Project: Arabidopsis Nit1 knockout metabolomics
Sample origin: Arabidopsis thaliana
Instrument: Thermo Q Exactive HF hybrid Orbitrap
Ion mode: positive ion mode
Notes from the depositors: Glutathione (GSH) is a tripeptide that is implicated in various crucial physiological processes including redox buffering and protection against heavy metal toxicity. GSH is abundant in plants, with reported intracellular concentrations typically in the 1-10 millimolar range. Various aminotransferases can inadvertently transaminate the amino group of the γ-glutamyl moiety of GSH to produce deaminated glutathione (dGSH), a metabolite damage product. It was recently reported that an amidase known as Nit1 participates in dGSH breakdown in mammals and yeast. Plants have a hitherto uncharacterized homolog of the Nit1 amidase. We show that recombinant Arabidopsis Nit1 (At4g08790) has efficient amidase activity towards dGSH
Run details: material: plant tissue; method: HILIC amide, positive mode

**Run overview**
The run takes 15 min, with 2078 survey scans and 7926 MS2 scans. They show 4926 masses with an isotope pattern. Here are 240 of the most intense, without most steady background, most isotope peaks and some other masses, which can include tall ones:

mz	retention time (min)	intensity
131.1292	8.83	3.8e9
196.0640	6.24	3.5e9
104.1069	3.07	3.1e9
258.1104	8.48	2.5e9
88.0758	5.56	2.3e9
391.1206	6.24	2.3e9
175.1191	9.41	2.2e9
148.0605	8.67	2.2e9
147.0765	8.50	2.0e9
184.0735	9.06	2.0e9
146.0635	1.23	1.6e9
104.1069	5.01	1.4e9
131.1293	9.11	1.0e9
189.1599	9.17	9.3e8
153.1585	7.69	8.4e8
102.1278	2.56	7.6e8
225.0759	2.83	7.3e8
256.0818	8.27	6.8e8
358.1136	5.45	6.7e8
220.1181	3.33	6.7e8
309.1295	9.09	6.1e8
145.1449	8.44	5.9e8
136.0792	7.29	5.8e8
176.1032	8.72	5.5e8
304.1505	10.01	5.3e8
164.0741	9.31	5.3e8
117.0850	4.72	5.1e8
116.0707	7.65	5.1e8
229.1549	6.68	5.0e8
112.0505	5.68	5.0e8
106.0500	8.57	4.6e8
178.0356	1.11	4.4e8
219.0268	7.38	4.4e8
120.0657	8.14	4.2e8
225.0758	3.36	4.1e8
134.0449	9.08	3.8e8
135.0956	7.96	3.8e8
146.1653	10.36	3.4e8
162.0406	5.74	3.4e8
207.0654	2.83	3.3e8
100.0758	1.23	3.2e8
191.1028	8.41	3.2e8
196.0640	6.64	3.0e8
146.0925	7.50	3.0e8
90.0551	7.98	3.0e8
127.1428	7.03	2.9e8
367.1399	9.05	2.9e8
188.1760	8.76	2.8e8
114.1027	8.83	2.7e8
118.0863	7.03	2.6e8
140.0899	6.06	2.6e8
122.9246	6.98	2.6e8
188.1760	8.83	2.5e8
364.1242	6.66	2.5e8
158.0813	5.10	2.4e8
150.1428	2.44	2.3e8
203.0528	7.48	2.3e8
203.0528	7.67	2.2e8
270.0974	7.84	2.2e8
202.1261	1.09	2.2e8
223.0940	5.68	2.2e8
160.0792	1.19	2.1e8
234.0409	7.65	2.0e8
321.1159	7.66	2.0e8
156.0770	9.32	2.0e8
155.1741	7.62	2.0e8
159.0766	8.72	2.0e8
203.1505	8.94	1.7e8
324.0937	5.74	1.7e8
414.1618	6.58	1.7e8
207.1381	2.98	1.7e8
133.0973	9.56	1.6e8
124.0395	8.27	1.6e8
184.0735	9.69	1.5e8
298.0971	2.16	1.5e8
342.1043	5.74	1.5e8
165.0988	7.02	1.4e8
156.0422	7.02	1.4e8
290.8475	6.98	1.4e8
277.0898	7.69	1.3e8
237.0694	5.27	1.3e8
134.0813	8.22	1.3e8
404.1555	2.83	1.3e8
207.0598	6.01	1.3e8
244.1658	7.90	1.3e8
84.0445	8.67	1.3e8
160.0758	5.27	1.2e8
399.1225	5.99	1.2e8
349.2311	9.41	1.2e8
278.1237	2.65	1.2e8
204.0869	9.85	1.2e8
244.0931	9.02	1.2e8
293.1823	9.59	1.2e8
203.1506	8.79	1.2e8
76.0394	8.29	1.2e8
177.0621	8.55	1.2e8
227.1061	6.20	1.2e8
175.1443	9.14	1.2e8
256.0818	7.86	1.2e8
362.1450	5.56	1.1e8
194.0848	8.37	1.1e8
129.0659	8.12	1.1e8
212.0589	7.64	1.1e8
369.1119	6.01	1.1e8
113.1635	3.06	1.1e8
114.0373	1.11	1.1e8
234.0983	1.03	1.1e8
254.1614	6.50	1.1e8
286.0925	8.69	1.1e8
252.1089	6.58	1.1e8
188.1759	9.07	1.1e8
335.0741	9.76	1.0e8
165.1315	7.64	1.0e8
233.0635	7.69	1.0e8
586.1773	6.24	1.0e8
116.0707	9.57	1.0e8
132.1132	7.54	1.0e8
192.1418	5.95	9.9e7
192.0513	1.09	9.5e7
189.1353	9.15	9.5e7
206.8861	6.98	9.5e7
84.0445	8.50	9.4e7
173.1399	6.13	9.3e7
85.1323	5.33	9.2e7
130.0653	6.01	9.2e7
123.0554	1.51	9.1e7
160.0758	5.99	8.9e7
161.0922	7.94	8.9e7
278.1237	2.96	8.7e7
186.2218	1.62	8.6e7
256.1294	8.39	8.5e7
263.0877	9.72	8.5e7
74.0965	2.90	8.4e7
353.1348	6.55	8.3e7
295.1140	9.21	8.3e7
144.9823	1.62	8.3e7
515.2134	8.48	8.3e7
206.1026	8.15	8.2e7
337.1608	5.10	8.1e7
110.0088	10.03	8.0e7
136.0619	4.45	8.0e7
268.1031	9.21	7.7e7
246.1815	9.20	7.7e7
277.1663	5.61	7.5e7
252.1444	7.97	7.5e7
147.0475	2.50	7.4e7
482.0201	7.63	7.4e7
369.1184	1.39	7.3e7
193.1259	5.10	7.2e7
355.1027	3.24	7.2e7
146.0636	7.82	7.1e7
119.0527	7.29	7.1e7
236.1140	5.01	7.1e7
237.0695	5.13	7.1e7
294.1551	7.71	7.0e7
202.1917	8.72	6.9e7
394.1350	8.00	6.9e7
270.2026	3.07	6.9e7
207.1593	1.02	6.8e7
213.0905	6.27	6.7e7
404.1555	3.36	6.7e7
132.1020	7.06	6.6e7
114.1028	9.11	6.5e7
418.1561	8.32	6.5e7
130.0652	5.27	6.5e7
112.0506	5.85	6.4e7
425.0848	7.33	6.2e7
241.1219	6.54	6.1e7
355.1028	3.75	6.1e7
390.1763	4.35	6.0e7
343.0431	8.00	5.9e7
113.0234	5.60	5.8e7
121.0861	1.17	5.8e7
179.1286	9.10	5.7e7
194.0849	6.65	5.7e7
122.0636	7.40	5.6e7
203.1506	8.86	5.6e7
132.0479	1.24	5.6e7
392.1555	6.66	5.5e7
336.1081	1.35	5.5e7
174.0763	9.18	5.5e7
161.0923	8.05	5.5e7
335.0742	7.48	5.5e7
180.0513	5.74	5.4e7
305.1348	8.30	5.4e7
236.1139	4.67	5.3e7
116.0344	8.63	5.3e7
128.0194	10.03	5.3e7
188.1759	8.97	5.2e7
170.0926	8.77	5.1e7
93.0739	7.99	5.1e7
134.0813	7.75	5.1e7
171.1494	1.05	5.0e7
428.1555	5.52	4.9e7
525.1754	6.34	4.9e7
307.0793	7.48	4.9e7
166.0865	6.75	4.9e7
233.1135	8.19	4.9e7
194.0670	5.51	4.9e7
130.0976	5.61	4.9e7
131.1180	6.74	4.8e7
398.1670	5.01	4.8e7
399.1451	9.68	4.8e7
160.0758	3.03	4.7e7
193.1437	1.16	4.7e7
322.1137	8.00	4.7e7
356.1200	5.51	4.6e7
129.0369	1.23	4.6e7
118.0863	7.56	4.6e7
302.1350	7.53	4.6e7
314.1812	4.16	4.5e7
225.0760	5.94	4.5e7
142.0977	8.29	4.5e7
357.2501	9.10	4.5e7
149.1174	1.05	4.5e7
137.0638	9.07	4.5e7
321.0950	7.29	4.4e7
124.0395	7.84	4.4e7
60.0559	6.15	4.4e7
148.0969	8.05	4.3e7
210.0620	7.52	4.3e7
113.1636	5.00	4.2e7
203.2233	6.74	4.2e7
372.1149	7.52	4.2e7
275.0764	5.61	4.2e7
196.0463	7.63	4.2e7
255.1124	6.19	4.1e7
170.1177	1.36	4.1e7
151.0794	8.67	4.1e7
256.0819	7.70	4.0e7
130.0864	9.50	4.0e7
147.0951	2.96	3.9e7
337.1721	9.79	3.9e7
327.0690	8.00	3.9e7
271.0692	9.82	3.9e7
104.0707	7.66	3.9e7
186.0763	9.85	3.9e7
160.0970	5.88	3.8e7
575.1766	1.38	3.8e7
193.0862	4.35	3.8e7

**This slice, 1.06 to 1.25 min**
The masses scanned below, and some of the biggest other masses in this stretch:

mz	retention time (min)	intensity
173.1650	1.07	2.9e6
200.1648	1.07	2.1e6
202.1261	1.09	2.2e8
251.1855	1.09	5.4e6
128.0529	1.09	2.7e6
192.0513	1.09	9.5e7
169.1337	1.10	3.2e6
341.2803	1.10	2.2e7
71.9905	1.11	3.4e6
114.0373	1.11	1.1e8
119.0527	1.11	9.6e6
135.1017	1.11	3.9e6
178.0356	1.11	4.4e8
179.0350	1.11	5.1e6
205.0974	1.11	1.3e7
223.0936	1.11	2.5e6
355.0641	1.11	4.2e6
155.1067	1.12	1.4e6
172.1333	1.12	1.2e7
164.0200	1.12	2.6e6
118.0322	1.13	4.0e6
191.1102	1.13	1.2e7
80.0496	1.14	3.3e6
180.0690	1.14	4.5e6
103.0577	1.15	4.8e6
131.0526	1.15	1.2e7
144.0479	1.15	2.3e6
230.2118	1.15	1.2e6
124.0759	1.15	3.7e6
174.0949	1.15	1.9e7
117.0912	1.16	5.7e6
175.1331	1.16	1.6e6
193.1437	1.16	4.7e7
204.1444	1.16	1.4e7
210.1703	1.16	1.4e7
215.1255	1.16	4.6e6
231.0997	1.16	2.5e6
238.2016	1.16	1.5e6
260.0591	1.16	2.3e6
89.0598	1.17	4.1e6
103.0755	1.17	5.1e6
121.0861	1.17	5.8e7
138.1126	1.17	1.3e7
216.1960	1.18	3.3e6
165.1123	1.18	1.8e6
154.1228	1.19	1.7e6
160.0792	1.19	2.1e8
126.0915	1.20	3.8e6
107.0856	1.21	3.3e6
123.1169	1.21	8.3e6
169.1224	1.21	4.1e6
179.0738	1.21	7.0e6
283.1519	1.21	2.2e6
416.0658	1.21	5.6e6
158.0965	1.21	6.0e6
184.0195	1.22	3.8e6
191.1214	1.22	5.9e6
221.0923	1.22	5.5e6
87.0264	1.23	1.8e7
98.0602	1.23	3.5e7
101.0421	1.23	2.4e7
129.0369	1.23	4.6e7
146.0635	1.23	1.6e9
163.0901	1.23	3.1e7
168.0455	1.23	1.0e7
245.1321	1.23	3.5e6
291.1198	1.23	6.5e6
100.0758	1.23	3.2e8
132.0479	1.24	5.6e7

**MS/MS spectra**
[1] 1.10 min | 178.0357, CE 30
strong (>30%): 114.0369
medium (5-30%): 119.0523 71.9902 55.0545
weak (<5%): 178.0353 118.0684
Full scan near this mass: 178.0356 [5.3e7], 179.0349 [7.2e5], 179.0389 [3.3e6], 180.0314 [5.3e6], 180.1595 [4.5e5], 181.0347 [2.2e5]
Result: Putatively sulforaphane (C6H11NOS2, [M+H]+): CS(=O)CCCCN=C=S. Class: Organosulfur compounds > Sulfoxides.
Peak formulas, by exact mass:
55.0545: C4H7+
71.9902: C2H2NS+
114.0369: C5H8NS+ (*CCCCN=C=S)
118.0684: C5H12NS+ loss of COS
119.0523: C5H11OS+ (*CCCCS(C)=O)
178.0353: C6H12NOS2+ (precursor)

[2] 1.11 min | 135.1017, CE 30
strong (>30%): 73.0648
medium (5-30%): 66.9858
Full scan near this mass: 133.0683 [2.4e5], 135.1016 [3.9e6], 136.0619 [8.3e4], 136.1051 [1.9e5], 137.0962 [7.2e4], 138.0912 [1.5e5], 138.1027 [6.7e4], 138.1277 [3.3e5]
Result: Ion formula C6H15O3+; adduct and structure open. Confidence 1.00. Likely class: Organooxygen compounds.
Structure candidates for C6H14O3 [M+H]+, most likely first:
2-(2-Ethoxyethoxy)ethanol, CCOCCOCCO, p=0.14
not listed, p=0.86
Peak formulas, by exact mass:
73.0648: C4H9O+ loss of C2H6O2

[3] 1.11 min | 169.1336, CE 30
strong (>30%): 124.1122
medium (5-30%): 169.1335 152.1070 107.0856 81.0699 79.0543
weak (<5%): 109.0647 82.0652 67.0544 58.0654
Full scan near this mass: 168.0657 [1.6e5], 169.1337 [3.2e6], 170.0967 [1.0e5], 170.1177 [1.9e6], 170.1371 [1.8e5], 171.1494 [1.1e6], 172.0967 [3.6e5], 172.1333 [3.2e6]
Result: Ion formula C9H17N2O+; adduct and structure open. Confidence 1.00.
Peak formulas, by exact mass:
67.0544: C5H7+
79.0543: C6H7+ loss of C3H10N2O
81.0699: C6H9+ loss of C3H8N2O
82.0652: C5H8N+ loss of C4H9NO
107.0856: C8H11+ loss of CH6N2O
124.1122: C8H14N+ loss of CH3NO
152.1070: C9H14NO+ loss of NH3
169.1335: C9H17N2O+ (precursor)

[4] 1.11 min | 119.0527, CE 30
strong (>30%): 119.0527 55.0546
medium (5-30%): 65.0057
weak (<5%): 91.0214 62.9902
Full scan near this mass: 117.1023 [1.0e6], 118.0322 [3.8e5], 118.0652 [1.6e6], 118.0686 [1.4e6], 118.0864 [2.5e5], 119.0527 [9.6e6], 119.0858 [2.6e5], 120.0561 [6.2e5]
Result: Appears at about the same time as scan 1, which has this ion among its fragments, so it may be a piece broken off in the ion source. Without that clue: Ion formula C5H11OS+; adduct and structure open. Possibly formed in the source. Confidence 1.00.
Peak formulas, by exact mass:
55.0546: C4H7+ loss of CH4OS
62.9902: CH3OS+ loss of C4H8
65.0057: CH5OS+ loss of C4H6
91.0214: C3H7OS+ loss of C2H4
119.0527: C5H11OS+ (precursor)

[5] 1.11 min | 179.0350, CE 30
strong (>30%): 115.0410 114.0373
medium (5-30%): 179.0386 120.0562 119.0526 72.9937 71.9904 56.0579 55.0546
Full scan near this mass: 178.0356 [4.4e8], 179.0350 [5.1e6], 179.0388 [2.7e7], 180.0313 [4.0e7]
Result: No confident match or formula. The spectrum may be mixed.

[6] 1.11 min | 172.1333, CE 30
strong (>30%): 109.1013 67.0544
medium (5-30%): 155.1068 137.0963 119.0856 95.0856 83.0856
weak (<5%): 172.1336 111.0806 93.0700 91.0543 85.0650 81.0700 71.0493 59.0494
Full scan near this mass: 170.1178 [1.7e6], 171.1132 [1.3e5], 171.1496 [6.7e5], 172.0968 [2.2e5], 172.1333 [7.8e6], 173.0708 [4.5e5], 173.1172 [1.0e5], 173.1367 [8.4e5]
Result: Ion formula C9H18NO2+; adduct and structure open. Confidence 1.00.
Peak formulas, by exact mass:
59.0494: C3H7O+
67.0544: C5H7+
83.0856: C6H11+ loss of C3H7NO2
95.0856: C7H11+ loss of C2H7NO2
109.1013: C8H13+ loss of CH5NO2
119.0856: C9H11+ loss of 2 H2O + NH3
137.0963: C9H13O+ loss of H2O + NH3
155.1068: C9H15O2+ loss of NH3
172.1336: C9H18NO2+ (precursor)

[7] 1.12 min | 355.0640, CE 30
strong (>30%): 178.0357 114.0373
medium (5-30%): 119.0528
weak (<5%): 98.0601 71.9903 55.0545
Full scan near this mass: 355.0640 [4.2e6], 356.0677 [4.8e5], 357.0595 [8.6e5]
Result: Elutes with scan 1, and together they fit one molecule, C6H11NOS2, as [M+H]+ there and [2M+H]+ here. Without that clue: The ion at 178.0357 would be the monomer if this is a proton-bound dimer. Candidate ion formulas, none certain: C11H19N2O7S2+, score 0.19.

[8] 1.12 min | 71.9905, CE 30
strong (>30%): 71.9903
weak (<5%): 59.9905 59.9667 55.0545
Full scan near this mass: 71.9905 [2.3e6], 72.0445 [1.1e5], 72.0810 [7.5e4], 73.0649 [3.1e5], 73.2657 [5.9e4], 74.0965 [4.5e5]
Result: Appears at about the same time as scan 1, which has this ion among its fragments, so it may be a piece formed before the scan. Going by this scan only: Ion formula C2H2NS+; adduct and structure open. Possibly formed in the source.

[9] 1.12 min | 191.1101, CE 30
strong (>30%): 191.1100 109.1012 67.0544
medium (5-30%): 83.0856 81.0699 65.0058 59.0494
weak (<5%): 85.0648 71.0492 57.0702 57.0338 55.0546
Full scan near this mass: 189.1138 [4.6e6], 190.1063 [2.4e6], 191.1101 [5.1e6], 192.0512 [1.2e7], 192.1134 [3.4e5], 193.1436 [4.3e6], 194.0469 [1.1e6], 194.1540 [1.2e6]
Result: Ion formula C9H19O2S+; adduct and structure open. Confidence 0.99.
Peak formulas, by exact mass:
55.0546: C4H7+
57.0338: C3H5O+
59.0494: C3H7O+
65.0058: CH5OS+
67.0544: C5H7+
81.0699: C6H9+
83.0856: C6H11+
85.0648: C5H9O+
109.1012: C8H13+
191.1100: C9H19O2S+ (precursor)

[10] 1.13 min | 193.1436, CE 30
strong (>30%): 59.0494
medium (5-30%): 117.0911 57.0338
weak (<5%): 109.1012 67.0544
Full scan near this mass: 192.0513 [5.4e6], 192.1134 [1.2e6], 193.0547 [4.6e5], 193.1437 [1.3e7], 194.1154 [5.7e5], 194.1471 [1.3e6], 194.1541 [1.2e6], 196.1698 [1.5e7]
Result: Ion formula C9H21O4+; adduct and structure open. Confidence 0.99. Likely class: Organooxygen compounds.
Peak formulas, by exact mass:
57.0338: C3H5O+
59.0494: C3H7O+
117.0911: C6H13O2+ loss of C3H8O2

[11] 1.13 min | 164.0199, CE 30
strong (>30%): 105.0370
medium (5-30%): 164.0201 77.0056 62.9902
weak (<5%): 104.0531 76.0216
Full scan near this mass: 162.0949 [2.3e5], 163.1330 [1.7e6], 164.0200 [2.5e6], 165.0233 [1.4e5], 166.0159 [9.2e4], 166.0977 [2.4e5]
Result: Ion formula C5H10NOS2+; adduct and structure open. Confidence 1.00. Likely class: Sulfoxides.
Peak formulas, by exact mass:
62.9902: CH3OS+
77.0056: C2H5OS+ loss of C3H5NS
105.0370: C4H9OS+ loss of CHNS
164.0201: C5H10NOS2+ (precursor)

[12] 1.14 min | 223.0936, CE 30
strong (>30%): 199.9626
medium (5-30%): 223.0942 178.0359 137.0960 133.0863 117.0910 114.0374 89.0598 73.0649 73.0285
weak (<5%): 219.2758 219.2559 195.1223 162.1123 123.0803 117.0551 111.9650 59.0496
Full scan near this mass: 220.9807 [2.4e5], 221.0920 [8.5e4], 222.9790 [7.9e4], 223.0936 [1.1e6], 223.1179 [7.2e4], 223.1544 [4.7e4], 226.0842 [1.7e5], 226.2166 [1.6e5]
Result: By mass alone: 137.0960 C9H13O+, 133.0863 C6H13O3+, 117.0910 C6H13O2+, 89.0598 C4H9O2+, 73.0649 C4H9O+, 73.0285 C3H5O2+.

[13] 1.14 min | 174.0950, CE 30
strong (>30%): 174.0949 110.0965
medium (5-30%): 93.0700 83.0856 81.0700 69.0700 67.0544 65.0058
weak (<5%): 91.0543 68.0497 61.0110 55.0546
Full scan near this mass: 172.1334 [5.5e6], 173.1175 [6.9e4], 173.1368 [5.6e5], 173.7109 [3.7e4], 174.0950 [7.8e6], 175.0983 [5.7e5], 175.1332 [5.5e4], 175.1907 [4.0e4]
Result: C8H16NOS+; most likely C8H15NOS as [M+H]+. No structure assigned. Confidence 0.99.
Structure candidates for C8H15NOS [M+H]+, most likely first:
Diptocarpilidine, C[S+]([O-])CCCCCCC#N, p=0.51
7-methylthioheptanonitrile oxide, CSCCCCCCC#[N+][O-], p=0.15
not listed, p=0.34
Peak formulas, by exact mass:
65.0058: CH5OS+
67.0544: C5H7+
69.0700: C5H9+
81.0700: C6H9+ loss of C2H7NOS
83.0856: C6H11+ loss of C2H5NOS
93.0700: C7H9+
110.0965: C7H12N+ loss of CH4OS
174.0949: C8H16NOS+ (precursor)

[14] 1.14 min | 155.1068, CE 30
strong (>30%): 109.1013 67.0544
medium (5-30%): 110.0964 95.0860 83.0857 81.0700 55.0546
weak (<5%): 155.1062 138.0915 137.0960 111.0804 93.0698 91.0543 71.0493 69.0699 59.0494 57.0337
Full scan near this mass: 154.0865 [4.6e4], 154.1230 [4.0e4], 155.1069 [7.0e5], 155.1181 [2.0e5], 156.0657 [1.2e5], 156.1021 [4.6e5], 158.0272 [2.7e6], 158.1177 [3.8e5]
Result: Elutes with scan 6, whose fragments include this mass, so it may be a piece broken off in the ion source. Without that clue: Ion formula C9H15O2+; adduct and structure open. Confidence 1.00.
Peak formulas, by exact mass:
55.0546: C4H7+
67.0544: C5H7+ loss of C4H8O2
81.0700: C6H9+ loss of C3H6O2
83.0857: C6H11+ loss of C3H4O2
93.0698: C7H9+ loss of C2H6O2
95.0860: C7H11+ loss of C2H4O2
109.1013: C8H13+ loss of CH2O2
111.0804: C7H11O+ loss of C2H4O
155.1062: C9H15O2+ (precursor)

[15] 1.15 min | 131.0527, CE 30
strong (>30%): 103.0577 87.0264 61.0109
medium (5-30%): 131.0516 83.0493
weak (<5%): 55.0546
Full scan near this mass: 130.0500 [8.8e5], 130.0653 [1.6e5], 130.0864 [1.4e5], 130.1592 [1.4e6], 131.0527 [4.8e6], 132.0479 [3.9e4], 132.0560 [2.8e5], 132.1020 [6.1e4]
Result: Ion formula C6H11OS+; adduct and structure open. Confidence 1.00.
Peak formulas, by exact mass:
61.0109: C2H5S+ loss of C4H6O
83.0493: C5H7O+ loss of CH4S
87.0264: C4H7S+ loss of C2H4O
103.0577: C5H11S+ loss of CO
131.0516: C6H11OS+ (precursor)

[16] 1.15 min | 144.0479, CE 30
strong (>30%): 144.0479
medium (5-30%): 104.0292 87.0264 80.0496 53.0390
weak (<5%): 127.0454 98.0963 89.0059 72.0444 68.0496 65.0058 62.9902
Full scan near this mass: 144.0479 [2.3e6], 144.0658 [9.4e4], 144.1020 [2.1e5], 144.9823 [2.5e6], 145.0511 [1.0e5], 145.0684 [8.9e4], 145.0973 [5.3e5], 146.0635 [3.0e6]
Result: Ion formula C6H10NOS+; adduct and structure open. Confidence 0.99.
Peak formulas, by exact mass:
53.0390: C4H5+ loss of C2H5NOS
62.9902: CH3OS+ loss of C5H7N
65.0058: CH5OS+ loss of C5H5N
72.0444: C3H6NO+ loss of C3H4S
80.0496: C5H6N+ loss of CH4OS
87.0264: C4H7S+ loss of C2H3NO
89.0059: C3H5OS+ loss of C3H5N
144.0479: C6H10NOS+ (precursor)

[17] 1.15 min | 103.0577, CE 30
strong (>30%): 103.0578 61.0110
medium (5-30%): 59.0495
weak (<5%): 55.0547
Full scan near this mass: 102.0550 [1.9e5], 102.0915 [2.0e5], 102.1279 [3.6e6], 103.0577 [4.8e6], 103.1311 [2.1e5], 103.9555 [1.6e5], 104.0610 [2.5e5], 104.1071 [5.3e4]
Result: Ion formula C5H11S+; adduct and structure open. Confidence 0.98.
Peak formulas, by exact mass:
55.0547: C4H7+ loss of CH4S
61.0110: C2H5S+ loss of C3H6
103.0578: C5H11S+ (precursor)

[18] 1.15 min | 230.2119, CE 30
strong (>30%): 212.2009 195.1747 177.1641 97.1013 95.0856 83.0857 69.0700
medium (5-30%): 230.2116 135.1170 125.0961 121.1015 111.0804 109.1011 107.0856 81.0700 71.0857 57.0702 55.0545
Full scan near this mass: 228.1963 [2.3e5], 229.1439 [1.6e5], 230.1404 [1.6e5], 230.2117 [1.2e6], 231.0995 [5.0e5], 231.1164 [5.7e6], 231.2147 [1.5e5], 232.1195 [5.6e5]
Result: C13H28NO2+; most likely C13H27NO2 as [M+H]+. No structure assigned. Confidence 0.81. Likely class: Fatty Acyls.
Structure candidates for C13H27NO2 [M+H]+, most likely first:
NC(=O)CCCCCCCCCCCCO (in silico), p=0.07
13-amino-tridecanoic acid, NCCCCCCCCCCCCC(=O)O, p=0.05
12-aminotridecanoic acid, CC(N)CCCCCCCCCCC(=O)O, p=0.05
not listed, p=0.83
Peak formulas, by exact mass:
55.0545: C4H7+
57.0702: C4H9+
69.0700: C5H9+
71.0857: C5H11+
81.0700: C6H9+
83.0857: C6H11+
95.0856: C7H11+
97.1013: C7H13+
107.0856: C8H11+
109.1011: C8H13+
111.0804: C7H11O+
121.1015: C9H13+
125.0961: C8H13O+
135.1170: C10H15+
177.1641: C13H21+ loss of 2 H2O + NH3
195.1747: C13H23O+ loss of H2O + NH3
212.2009: C13H26NO+ loss of H2O
230.2116: C13H28NO2+ (precursor)

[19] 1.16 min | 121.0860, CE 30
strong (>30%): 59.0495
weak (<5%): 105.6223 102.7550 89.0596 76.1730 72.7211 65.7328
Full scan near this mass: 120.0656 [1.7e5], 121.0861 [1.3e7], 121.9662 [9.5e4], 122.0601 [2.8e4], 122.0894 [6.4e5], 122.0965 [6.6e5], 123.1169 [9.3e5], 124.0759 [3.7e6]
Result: C5H13O3+; most likely C5H12O3 as [M+H]+. No structure assigned. Confidence 0.99. Likely class: Organooxygen compounds.
Structure candidates for C5H12O3 [M+H]+, most likely first:
2-(2-Methoxyethoxy)ethanol, COCCOCCO, p=0.46
not listed, p=0.54
Peak formulas, by exact mass:
59.0495: C3H7O+ loss of C2H6O2
89.0596: C4H9O2+ loss of CH4O

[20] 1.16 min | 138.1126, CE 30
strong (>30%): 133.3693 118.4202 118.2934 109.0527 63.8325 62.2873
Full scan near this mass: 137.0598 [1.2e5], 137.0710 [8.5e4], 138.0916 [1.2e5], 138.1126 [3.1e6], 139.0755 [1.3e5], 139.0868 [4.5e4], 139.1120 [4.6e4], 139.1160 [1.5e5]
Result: Ion formula C5H16NO3+; adduct and structure open. This ion alone may not settle the call.

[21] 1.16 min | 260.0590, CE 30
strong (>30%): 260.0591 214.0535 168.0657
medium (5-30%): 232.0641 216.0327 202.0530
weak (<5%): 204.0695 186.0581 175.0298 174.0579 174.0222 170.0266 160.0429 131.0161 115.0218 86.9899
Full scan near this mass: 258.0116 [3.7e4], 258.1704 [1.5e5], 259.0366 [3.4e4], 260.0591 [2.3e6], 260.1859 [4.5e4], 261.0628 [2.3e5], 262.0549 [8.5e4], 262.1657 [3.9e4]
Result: Ion formula C10H14NO5S+; adduct and structure open. Confidence 0.98. Likely class: Carboxylic acids and derivatives.
Peak formulas, by exact mass:
168.0657: C8H10NO3+ loss of C2H4O2S
202.0530: C8H12NO3S+ loss of C2H2O2
214.0535: C9H12NO3S+ loss of CH2O2
216.0327: C8H10NO4S+ loss of C2H4O
232.0641: C9H14NO4S+ loss of CO
260.0591: C10H14NO5S+ (precursor)

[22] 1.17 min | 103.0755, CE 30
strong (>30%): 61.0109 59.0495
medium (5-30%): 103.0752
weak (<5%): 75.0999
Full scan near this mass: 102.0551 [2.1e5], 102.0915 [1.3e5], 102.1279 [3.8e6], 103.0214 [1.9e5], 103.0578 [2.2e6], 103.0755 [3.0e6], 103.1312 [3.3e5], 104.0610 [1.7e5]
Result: Ion formula C5H11O2+; adduct and structure open. Possibly formed in the source. Confidence 1.00.
Peak formulas, by exact mass:
59.0495: C3H7O+ loss of C2H4O
103.0752: C5H11O2+ (precursor)

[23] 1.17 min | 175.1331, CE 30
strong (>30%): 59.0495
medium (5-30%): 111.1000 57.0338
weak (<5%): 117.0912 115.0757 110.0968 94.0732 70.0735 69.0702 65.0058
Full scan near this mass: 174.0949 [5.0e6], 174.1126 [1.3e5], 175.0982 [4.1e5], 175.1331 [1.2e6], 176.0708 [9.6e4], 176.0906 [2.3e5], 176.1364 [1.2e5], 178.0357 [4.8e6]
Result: C9H19O3+; most likely C9H18O3 as [M+H]+. No structure assigned. Confidence 0.93.
Peak formulas, by exact mass:
57.0338: C3H5O+
59.0495: C3H7O+

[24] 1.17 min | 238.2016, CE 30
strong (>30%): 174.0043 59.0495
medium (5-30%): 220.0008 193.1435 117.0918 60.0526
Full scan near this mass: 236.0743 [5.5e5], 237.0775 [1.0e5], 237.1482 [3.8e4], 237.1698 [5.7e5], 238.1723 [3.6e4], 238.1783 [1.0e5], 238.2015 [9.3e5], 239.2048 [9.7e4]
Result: C11H28NO4+; most likely C11H24O4 as [M+NH4]+. No structure assigned. Confidence 0.88. Likely class: Organooxygen compounds. This scan alone may not settle the call.
Peak formulas, by exact mass:
59.0495: C3H7O+
117.0918: C6H13O2+
193.1435: C9H21O4+ loss of C2H7N

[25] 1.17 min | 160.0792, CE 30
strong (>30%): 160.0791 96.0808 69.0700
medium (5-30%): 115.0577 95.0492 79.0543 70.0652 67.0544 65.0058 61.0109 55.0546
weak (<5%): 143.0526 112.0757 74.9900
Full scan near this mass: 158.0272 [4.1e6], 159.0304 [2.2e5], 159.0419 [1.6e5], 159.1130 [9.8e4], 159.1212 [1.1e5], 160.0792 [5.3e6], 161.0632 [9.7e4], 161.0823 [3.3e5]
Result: Ion formula C7H14NOS+; adduct and structure open. Confidence 0.98.
Peak formulas, by exact mass:
55.0546: C4H7+
61.0109: C2H5S+ loss of C5H9NO
65.0058: CH5OS+ loss of C6H9N
67.0544: C5H7+ loss of C2H7NOS
69.0700: C5H9+ loss of C2H5NOS
70.0652: C4H8N+ loss of C3H6OS
79.0543: C6H7+
95.0492: C6H7O+
96.0808: C6H10N+ loss of CH4OS
115.0577: C6H11S+ loss of CH3NO
160.0791: C7H14NOS+ (precursor)

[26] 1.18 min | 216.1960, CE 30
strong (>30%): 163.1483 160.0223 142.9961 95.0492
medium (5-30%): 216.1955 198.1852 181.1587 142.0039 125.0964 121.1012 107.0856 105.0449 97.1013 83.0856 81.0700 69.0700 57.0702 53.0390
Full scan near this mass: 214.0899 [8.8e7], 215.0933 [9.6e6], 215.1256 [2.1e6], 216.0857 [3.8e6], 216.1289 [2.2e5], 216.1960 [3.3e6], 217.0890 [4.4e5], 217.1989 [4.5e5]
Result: Best ion formula, uncertain: C12H26NO2+. The spectrum may be mixed.

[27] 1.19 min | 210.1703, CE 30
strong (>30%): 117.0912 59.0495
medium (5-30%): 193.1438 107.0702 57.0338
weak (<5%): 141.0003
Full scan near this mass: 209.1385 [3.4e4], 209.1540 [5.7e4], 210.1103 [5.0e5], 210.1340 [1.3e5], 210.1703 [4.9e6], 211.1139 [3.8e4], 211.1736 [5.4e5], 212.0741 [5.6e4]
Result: Elutes with scan 10, and together they fit one molecule, C9H20O4, as [M+H]+ there and [M+NH4]+ here. The ion is then C9H24NO4+.
Structure candidates for C9H20O4 [M+NH4]+, most likely first:
1-[2-(2-hydroxypropoxy)propoxy]propan-2-ol, CC(O)COCC(C)OCC(C)O, p=0.14
3-[3-(3-hydroxypropoxy)propoxy]propan-1-ol, OCCCOCCCOCCCO, p=0.12
2-[2-(2-hydroxypropoxy)propoxy]propan-1-ol, CC(O)COC(C)COC(C)CO, p=0.07
not listed, p=0.67
Peak formulas, by exact mass:
57.0338: C3H5O+
59.0495: C3H7O+
107.0702: C4H11O3+
117.0912: C6H13O2+
193.1438: C9H21O4+ loss of NH3

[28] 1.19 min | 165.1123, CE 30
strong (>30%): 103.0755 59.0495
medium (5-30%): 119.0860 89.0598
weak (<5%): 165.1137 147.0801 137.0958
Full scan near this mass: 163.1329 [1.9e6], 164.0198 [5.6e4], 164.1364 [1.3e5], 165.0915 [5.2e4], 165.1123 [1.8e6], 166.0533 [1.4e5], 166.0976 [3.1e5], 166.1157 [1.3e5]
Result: Likely Triethylene glycol monomethyl ether, COCCOCCOCCO (C7H16O4, [M+H]+). Confidence 0.75.
Structure candidates for C7H16O4 [M+H]+, most likely first:
Triethylene glycol monomethyl ether, COCCOCCOCCO, p=0.75
not listed, p=0.25
Peak formulas, by exact mass:
59.0495: C3H7O+
89.0598: C4H9O2+ loss of C3H8O2
103.0755: C5H11O2+ (*CCOCCOC)
165.1137: C7H17O4+ (precursor)

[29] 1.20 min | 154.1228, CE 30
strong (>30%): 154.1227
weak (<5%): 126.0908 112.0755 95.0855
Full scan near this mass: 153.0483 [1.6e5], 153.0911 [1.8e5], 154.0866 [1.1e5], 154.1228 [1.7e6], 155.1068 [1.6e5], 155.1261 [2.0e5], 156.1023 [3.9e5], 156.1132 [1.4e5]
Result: C9H16NO+; most likely C9H15NO as [M+H]+. No structure assigned. Confidence 0.85.
Peak formulas, by exact mass:
95.0855: C7H11+ loss of C2H5NO
112.0755: C6H10NO+ loss of C3H6
126.0908: C7H12NO+ loss of C2H4
154.1227: C9H16NO+ (precursor)

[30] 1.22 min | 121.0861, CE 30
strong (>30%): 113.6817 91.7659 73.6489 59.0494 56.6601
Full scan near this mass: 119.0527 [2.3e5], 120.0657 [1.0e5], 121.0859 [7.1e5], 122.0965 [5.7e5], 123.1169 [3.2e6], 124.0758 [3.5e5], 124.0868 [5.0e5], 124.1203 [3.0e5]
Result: Ion formula C5H13O3+; adduct and structure open. This scan alone may not settle the call.

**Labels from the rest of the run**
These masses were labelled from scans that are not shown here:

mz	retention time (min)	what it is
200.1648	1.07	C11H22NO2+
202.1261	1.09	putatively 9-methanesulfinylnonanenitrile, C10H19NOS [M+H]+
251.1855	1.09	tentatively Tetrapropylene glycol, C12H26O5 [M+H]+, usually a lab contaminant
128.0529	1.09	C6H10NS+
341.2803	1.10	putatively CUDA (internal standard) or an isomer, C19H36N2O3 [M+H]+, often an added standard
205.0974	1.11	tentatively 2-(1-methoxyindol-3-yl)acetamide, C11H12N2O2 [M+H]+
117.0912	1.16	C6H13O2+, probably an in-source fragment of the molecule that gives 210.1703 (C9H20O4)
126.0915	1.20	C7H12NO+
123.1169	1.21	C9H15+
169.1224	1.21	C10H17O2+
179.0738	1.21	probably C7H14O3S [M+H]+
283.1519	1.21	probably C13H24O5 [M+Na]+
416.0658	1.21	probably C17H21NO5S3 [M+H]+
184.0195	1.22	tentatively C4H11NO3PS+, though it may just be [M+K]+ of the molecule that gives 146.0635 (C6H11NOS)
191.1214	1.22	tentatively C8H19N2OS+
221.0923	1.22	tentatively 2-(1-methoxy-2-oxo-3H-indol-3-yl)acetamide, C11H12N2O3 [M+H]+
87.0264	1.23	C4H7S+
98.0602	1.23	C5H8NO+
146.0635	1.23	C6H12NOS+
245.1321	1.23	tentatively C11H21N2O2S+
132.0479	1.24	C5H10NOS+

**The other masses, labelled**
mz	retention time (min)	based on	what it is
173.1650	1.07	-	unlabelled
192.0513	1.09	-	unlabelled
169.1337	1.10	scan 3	C9H17N2O+
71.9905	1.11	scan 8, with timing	C2H2NS+, probably an in-source fragment of the molecule that gives 178.0356 (putatively sulforaphane)
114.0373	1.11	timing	probably an in-source fragment of the molecule that gives 178.0356 (putatively sulforaphane)
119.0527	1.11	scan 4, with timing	C5H11OS+, probably an in-source fragment of the molecule that gives 178.0356 (putatively sulforaphane)
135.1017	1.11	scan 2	C6H15O3+
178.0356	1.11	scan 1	putatively sulforaphane, C6H11NOS2 [M+H]+
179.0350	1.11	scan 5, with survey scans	probably an isotope peak of 178.0356
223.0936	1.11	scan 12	unlabelled
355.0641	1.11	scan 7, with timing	probably [2M+H]+ of the molecule that gives 178.0356 (putatively sulforaphane)
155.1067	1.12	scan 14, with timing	C9H15O2+, probably an in-source fragment of the molecule that gives 172.1333 (C9H18NO2+)
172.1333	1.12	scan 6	C9H18NO2+
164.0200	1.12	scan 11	C5H10NOS2+
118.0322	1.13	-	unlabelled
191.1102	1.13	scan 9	C9H19O2S+
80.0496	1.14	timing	probably an in-source fragment of the molecule that gives 144.0479 (C6H10NOS+)
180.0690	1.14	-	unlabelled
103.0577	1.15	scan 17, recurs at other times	C5H11S+ (perhaps background, or a peak's tail)
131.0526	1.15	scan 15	C6H11OS+
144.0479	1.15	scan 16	C6H10NOS+
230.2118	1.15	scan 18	probably C13H27NO2 [M+H]+
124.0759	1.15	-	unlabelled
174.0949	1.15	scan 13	probably C8H15NOS [M+H]+
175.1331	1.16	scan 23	probably C9H18O3 [M+H]+
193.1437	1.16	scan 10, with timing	probably [M+H]+ of the molecule that gives 210.1703 (C9H20O4)
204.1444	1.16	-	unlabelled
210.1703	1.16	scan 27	probably C9H20O4 [M+NH4]+
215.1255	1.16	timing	probably [M+Na]+ of the molecule that gives 210.1703 (C9H20O4)
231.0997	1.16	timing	probably [M+K]+ of the molecule that gives 210.1703 (C9H20O4)
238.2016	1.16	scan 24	probably C11H24O4 [M+NH4]+
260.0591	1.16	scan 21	C10H14NO5S+
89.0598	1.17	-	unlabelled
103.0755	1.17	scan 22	C5H11O2+
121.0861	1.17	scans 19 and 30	probably C5H12O3 [M+H]+
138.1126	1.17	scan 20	probably C5H16NO3+
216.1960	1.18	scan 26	tentatively C12H26NO2+ (the spectrum may be mixed)
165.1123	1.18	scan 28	likely Triethylene glycol monomethyl ether, C7H16O4 [M+H]+, usually a lab contaminant
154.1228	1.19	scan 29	probably C9H15NO [M+H]+
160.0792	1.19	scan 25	C7H14NOS+
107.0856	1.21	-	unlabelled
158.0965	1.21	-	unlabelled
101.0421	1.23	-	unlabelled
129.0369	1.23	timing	probably [M+H-NH3]+ of the molecule that gives 146.0635 (C6H11NOS)
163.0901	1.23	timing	probably [M+NH4]+ of the molecule that gives 146.0635 (C6H11NOS)
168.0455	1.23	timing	probably [M+Na]+ of the molecule that gives 146.0635 (C6H11NOS)
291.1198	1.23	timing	probably [2M+H]+ of the molecule that gives 146.0635 (C6H11NOS)
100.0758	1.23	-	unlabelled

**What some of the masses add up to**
- At 1.11 min, 5 masses probably come from one molecule, putatively sulforaphane (C6H11NOS2): 178.0356 [M+H]+, 355.0641 [2M+H]+, 71.9905 fragment, 114.0373 fragment and 119.0527 fragment.
- At 1.16 min, 5 masses probably come from one molecule, C9H20O4: 210.1703 [M+NH4]+, 193.1437 [M+H]+, 215.1255 [M+Na]+, 231.0997 [M+K]+ and 117.0912 fragment.
- At 1.23 min, 5 masses probably come from one molecule, C6H11NOS: 146.0635 [M+H]+, 168.0455 [M+Na]+, 163.0901 [M+NH4]+, 291.1198 [2M+H]+ and 129.0369 [M+H-NH3]+.